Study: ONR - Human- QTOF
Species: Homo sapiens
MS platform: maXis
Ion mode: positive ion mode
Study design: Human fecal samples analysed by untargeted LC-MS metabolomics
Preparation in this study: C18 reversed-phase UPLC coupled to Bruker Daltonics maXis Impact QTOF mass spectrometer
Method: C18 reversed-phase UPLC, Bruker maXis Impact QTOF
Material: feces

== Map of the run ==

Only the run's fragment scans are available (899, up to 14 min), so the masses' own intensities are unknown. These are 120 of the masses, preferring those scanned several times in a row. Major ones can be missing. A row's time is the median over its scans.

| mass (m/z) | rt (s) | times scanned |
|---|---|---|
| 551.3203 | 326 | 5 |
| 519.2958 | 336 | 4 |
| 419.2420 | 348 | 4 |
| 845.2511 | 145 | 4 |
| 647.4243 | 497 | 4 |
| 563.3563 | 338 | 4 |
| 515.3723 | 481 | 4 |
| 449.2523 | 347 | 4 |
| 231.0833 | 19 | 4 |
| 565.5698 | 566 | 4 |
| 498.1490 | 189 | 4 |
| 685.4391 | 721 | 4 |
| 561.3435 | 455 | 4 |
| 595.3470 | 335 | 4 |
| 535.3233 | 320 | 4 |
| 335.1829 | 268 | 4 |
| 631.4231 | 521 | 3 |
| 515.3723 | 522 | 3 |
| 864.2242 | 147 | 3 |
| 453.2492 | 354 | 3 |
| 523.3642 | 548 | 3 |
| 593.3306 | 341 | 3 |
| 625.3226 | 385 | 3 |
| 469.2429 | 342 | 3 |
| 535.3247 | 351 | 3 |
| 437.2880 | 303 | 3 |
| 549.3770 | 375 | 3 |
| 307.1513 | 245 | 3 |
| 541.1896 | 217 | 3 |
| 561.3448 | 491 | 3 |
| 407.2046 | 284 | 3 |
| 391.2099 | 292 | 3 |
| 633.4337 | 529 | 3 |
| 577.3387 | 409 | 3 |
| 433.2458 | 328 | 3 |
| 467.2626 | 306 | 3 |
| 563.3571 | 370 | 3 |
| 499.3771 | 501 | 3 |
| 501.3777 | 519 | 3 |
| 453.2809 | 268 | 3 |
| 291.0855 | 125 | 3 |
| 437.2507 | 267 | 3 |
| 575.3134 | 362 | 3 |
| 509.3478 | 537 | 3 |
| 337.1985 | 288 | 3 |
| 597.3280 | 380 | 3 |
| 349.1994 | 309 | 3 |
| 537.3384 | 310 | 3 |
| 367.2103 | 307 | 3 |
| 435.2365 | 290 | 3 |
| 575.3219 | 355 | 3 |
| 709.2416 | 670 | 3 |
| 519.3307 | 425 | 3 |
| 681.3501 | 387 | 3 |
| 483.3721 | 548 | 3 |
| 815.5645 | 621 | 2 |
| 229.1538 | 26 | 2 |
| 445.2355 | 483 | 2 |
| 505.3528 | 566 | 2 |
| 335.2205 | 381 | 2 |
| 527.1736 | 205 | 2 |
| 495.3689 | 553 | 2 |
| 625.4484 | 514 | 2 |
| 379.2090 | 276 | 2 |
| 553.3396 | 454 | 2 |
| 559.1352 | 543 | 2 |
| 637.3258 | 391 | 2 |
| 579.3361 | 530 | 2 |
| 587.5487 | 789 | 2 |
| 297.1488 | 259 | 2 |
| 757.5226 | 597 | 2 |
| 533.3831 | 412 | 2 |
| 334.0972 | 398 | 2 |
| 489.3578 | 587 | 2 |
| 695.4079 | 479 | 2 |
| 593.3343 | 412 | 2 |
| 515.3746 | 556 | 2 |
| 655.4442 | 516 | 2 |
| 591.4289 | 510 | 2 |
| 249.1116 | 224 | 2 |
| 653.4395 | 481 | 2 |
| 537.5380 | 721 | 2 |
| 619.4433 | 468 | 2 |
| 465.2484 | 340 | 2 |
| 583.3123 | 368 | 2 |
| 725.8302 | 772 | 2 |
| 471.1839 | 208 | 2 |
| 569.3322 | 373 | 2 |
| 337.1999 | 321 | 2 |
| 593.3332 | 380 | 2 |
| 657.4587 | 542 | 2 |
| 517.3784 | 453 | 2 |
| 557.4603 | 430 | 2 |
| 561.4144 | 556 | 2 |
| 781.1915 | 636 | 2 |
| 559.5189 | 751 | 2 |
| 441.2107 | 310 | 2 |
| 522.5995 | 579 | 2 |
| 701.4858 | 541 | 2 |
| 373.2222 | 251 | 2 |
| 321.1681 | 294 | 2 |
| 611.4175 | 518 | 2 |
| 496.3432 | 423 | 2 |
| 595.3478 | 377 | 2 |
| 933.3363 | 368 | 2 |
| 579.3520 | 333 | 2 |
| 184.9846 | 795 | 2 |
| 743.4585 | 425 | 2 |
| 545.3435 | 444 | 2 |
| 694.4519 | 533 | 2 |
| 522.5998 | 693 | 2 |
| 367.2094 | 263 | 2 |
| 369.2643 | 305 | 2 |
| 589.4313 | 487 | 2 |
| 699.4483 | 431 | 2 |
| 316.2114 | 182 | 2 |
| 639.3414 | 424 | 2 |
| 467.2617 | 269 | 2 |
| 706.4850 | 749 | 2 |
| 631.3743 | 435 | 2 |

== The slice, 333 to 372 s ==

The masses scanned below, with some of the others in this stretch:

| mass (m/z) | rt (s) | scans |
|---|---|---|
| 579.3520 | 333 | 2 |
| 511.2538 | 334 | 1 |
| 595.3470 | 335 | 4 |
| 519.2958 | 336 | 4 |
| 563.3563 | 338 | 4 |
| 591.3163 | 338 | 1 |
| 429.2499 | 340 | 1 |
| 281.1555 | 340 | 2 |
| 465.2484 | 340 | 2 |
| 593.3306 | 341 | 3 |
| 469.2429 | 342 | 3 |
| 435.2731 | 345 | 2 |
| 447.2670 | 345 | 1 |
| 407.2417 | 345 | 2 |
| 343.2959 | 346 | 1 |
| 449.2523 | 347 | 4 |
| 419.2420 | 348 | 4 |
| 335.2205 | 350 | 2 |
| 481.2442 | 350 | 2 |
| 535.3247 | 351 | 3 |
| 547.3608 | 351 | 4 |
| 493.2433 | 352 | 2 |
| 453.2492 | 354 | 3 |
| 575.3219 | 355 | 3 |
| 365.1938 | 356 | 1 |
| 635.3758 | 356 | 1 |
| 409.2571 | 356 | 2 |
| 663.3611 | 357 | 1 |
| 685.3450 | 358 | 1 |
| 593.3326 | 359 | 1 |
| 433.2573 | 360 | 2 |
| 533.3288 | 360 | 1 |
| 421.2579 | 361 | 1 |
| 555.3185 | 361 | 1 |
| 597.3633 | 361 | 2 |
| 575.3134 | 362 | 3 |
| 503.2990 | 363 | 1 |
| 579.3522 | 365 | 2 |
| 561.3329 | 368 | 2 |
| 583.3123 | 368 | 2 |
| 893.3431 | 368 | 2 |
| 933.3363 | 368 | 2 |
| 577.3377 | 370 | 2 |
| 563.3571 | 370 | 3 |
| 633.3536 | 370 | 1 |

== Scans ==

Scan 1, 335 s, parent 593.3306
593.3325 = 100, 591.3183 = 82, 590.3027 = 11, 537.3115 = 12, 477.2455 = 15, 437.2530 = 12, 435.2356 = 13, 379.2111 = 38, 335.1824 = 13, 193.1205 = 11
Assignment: C30H50NaO10+; most likely C30H50O10 as [M+Na]+. No structure assigned. Estimated probability 0.71.

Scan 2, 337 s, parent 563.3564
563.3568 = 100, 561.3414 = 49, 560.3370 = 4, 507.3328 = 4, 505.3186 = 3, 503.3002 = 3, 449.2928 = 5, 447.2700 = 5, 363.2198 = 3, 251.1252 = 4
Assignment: Tentative composition C30H52NaO8+. A better scan would help confirm this.

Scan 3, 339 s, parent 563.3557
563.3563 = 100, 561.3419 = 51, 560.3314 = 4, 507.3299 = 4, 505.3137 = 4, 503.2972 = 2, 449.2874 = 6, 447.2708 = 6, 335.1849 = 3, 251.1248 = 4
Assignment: Tentative composition C30H52NaO8+. A better scan would help confirm this.

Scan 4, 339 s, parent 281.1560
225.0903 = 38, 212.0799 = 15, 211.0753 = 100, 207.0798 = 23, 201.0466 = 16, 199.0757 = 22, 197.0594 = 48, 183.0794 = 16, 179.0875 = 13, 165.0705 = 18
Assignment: C19H21O2+; most likely C19H20O2 as [M+H]+. No structure assigned. A better scan would help confirm this. Estimated probability 0.87.
Possible structures (probability): Oc1ccc2cc1Oc1ccc(cc1)CCCC=CCC2 as [M+H]+ 0.41; Acerogenin B, Oc1ccc2cc1Oc1ccc(cc1)CCCCC(O)CC2 as [M+H-H2O]+ 0.03; something else 0.56

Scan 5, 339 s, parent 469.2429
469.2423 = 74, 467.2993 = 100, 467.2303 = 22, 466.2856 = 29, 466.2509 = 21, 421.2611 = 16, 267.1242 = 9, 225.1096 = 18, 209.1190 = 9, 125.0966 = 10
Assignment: Composition C22H38NaO9+; not identified further. A better scan would help confirm this. Some main peaks are unassigned, so the spectrum may be mixed.

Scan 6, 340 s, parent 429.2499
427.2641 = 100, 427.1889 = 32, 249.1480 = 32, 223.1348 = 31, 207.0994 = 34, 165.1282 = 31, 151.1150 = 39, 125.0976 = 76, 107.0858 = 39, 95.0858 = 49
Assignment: C22H37O8+; most likely C22H36O8 as [M+H]+. No structure assigned. A better scan would help confirm this. Estimated probability 0.85.

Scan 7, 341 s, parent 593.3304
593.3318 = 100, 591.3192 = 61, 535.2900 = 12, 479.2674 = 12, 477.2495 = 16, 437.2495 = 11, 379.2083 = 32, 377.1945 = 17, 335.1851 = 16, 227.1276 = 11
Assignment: C30H50NaO10+; most likely C30H50O10 as [M+Na]+. No structure assigned. Estimated probability 0.71.

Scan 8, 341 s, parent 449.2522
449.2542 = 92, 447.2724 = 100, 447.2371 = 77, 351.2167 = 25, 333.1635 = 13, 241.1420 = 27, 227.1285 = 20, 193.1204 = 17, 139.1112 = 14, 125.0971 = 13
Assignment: Not annotated.

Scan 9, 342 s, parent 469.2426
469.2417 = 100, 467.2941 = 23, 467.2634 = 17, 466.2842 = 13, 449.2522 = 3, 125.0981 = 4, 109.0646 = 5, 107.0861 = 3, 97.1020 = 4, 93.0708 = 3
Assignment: Fragments: 125.0981 C8H13O+, 109.0646 C7H9O+. Tentative composition C22H38NaO9+. Estimated probability 0.50.

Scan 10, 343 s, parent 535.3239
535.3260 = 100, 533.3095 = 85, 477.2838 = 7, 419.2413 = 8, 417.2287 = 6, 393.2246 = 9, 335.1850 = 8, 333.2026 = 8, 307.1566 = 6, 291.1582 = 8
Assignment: Ranked ion formulas (unconfirmed): C28H48NaO8+ 0.44.

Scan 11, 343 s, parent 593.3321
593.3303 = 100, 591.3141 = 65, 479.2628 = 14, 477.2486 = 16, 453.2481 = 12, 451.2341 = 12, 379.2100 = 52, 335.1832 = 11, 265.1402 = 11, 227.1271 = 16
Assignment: Tentative composition C30H50NaO10+. A better scan would help confirm this. Estimated probability 0.72.

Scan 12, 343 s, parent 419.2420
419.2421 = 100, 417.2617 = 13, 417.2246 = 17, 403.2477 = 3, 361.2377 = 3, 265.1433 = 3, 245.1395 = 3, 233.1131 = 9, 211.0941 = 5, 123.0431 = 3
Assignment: Tentative composition C24H35O6+. A better scan would help confirm this.

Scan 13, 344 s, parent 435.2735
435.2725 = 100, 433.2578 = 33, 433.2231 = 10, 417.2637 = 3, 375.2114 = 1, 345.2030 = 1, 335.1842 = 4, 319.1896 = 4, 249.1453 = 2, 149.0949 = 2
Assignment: Tentative composition C23H40NaO6+. A better scan would help confirm this.

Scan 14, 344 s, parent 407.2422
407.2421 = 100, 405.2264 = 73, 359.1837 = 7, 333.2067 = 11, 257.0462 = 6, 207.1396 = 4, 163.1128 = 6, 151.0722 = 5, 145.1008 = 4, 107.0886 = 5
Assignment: Tentative composition C21H36NaO6+. A better scan would help confirm this.

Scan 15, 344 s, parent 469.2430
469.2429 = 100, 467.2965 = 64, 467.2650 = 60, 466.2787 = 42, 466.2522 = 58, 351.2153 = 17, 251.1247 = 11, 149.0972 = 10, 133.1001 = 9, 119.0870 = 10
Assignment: Composition C22H38NaO9+; not identified further. A better scan would help confirm this.

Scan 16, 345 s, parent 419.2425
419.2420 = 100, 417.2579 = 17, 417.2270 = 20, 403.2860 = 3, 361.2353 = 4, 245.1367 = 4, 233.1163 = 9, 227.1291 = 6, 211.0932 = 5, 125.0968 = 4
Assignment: Tentative composition C24H35O6+. A better scan would help confirm this.

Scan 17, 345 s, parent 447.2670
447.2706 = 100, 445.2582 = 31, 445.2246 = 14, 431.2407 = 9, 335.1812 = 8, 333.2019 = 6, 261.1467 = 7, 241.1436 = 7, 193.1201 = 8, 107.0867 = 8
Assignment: Fragments with one fitting formula: 107.0867 C8H11+.

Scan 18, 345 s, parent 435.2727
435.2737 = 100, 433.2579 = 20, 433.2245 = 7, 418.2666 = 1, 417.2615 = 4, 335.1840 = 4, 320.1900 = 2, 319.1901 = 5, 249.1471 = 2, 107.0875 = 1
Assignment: Losses from the precursor: H2O to 417.2615. Tentative composition C23H40NaO6+. A better scan would help confirm this.

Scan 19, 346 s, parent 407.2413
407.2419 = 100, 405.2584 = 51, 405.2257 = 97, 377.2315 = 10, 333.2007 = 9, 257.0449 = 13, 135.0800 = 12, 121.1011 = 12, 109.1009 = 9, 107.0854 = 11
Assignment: Losses from the precursor: CH2O to 377.2315. Tentative composition C21H36NaO6+. A better scan would help confirm this.

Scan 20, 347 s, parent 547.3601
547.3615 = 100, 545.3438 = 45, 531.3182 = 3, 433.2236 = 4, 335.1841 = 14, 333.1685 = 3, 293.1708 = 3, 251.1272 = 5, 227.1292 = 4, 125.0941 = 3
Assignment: Ranked ion formulas (unconfirmed): C30H52NaO7+ 0.12.

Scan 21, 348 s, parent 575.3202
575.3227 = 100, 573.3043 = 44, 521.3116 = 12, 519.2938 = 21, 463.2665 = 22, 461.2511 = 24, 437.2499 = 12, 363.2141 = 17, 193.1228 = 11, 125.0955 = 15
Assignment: Tentative composition C30H48NaO9+. A better scan would help confirm this. Estimated probability 0.76.

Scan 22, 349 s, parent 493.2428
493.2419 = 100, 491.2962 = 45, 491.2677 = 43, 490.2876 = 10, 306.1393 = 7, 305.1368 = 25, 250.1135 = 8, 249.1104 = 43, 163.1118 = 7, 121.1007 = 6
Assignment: C24H38NaO9+; most likely C24H38O9 as [M+Na]+. No structure assigned. A better scan would help confirm this. Estimated probability 0.77.

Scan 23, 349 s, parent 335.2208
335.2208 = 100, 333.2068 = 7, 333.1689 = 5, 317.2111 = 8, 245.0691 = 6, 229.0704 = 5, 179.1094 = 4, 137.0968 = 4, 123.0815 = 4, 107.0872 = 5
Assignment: Losses from the precursor: H2O to 317.2111. Tentative composition C20H31O4+. A better scan would help confirm this.

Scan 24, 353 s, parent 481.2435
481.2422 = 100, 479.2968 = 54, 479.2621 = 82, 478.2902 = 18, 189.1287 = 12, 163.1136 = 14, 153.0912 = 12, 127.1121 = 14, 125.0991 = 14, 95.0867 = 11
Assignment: Fragments with one fitting formula: 95.0867 C7H11+.

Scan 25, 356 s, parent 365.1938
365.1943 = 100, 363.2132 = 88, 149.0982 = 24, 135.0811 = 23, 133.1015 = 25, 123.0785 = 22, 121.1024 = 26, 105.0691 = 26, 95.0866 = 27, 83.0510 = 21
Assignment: Fragments with one fitting formula: 121.1024 C9H13+, 95.0866 C7H11+, 83.0510 C5H7O+.

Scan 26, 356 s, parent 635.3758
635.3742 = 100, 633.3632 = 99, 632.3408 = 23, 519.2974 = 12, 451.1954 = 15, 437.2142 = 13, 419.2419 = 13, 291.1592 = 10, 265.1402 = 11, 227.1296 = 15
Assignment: Ranked ion formulas (unconfirmed): C33H56NaO10+ 0.12.

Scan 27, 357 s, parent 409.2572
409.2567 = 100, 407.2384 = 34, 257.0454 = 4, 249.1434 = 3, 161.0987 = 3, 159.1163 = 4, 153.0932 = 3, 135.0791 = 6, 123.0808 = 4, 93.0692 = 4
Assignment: Tentative composition C21H38NaO6+. A better scan would help confirm this.

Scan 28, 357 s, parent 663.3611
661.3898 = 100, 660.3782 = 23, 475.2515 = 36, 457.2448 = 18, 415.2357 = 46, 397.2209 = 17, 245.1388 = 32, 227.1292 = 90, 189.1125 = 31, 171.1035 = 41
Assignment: No confident match or formula.

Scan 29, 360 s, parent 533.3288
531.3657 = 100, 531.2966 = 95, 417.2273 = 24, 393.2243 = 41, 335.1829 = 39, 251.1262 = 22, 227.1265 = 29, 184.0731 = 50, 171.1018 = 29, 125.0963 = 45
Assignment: Unassigned.

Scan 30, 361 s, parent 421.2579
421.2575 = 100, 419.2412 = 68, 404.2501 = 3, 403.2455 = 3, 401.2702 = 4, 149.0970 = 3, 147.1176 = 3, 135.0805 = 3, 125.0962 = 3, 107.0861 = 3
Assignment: C22H38NaO6+; most likely C22H38O6 as [M+Na]+. No structure assigned.

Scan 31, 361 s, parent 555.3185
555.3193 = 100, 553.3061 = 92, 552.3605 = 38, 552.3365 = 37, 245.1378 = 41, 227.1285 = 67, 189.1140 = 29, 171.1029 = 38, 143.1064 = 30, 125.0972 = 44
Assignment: Ranked ion formulas (unconfirmed): C29H47O10+ 0.17.

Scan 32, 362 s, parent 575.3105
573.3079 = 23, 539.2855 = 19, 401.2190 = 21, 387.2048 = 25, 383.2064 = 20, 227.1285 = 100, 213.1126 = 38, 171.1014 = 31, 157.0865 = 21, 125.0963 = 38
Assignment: Losses from the precursor: 2 H2O to 539.2855. Tentative composition C28H47O12+.

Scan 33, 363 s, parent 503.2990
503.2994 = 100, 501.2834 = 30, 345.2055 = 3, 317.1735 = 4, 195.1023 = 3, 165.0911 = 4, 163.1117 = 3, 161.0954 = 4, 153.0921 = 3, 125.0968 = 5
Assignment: Assigned ions: 195.1023 C11H15O3+, 165.0911 C10H13O2+, 163.1117 C11H15O+, 153.0921 C9H13O2+, 125.0968 C8H13O+. Tentative composition C27H44NaO7+.

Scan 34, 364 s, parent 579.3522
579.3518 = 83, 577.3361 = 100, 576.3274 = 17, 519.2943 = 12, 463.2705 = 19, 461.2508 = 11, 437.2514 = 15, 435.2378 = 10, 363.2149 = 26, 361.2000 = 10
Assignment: Ranked ion formulas (unconfirmed): C32H51O9+ 0.64; C30H52NaO9+ 0.27. If right, neutral C32H50O9, [M+H]+. Assuming C32H51O9+: fragment formulas: 463.2705 C26H39O7+, 437.2514 C24H37O7+, 363.2149 C21H31O5+.

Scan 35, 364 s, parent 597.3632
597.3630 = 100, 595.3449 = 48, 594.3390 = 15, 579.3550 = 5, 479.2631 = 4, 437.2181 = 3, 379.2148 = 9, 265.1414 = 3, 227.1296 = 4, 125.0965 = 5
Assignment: Tentative composition C33H49N4O6+. A better scan would help confirm this.

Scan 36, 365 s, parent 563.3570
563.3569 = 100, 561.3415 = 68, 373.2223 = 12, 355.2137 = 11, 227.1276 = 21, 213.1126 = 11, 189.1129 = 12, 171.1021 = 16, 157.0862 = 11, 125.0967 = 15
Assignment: Ranked ion formulas (unconfirmed): C32H51O8+ 0.11.

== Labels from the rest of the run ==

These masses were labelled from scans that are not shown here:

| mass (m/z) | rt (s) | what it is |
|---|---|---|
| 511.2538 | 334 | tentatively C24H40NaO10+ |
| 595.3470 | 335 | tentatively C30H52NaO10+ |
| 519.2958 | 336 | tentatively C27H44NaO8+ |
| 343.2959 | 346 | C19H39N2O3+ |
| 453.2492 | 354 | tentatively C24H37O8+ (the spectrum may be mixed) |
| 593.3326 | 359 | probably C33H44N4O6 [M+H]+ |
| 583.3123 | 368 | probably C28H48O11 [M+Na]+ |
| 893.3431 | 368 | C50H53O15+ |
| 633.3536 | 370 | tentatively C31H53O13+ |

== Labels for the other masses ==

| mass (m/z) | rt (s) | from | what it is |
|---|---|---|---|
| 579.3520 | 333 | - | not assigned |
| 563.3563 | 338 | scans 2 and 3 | tentatively C30H52NaO8+ |
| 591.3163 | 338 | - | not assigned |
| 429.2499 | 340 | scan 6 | probably C22H36O8 [M+H]+ |
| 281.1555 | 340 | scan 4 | probably C19H20O2 [M+H]+ |
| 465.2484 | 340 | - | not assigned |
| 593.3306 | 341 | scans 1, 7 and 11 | probably C30H50O10 [M+Na]+ |
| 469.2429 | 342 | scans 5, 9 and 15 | probably C22H38NaO9+ (the spectrum may be mixed) |
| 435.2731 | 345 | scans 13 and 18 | tentatively C23H40NaO6+ |
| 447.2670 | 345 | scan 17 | not assigned |
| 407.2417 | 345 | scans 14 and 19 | tentatively C21H36NaO6+ |
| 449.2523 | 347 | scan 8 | not assigned |
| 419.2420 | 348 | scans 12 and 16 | tentatively C24H35O6+ |
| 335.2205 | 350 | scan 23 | tentatively C20H31O4+ |
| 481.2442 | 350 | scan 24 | not assigned |
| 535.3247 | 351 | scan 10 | not assigned |
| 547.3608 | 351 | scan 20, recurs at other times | not assigned (perhaps background, or a peak's tail) |
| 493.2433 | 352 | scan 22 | probably C24H38O9 [M+Na]+ |
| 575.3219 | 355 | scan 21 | tentatively C30H48NaO9+ |
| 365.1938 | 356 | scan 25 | not assigned |
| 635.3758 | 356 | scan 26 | not assigned |
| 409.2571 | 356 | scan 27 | tentatively C21H38NaO6+ |
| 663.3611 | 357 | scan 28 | not assigned |
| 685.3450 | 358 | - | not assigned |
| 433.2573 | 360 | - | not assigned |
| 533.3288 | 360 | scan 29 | not assigned |
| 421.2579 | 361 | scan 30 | probably C22H38O6 [M+Na]+ |
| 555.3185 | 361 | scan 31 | not assigned |
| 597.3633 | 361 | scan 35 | tentatively C33H49N4O6+ |
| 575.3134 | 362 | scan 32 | tentatively C28H47O12+ |
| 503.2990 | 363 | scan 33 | tentatively C27H44NaO7+ |
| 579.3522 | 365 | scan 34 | not assigned |
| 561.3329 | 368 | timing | probably [M+H]+ of the molecule that gives 583.3123 (C28H48O11) |
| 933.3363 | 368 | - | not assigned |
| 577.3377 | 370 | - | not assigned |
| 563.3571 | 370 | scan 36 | not assigned |

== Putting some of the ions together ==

- At 368 s, 2 masses probably come from one molecule, C28H48O11: 583.3123 [M+Na]+ and 561.3329 [M+H]+.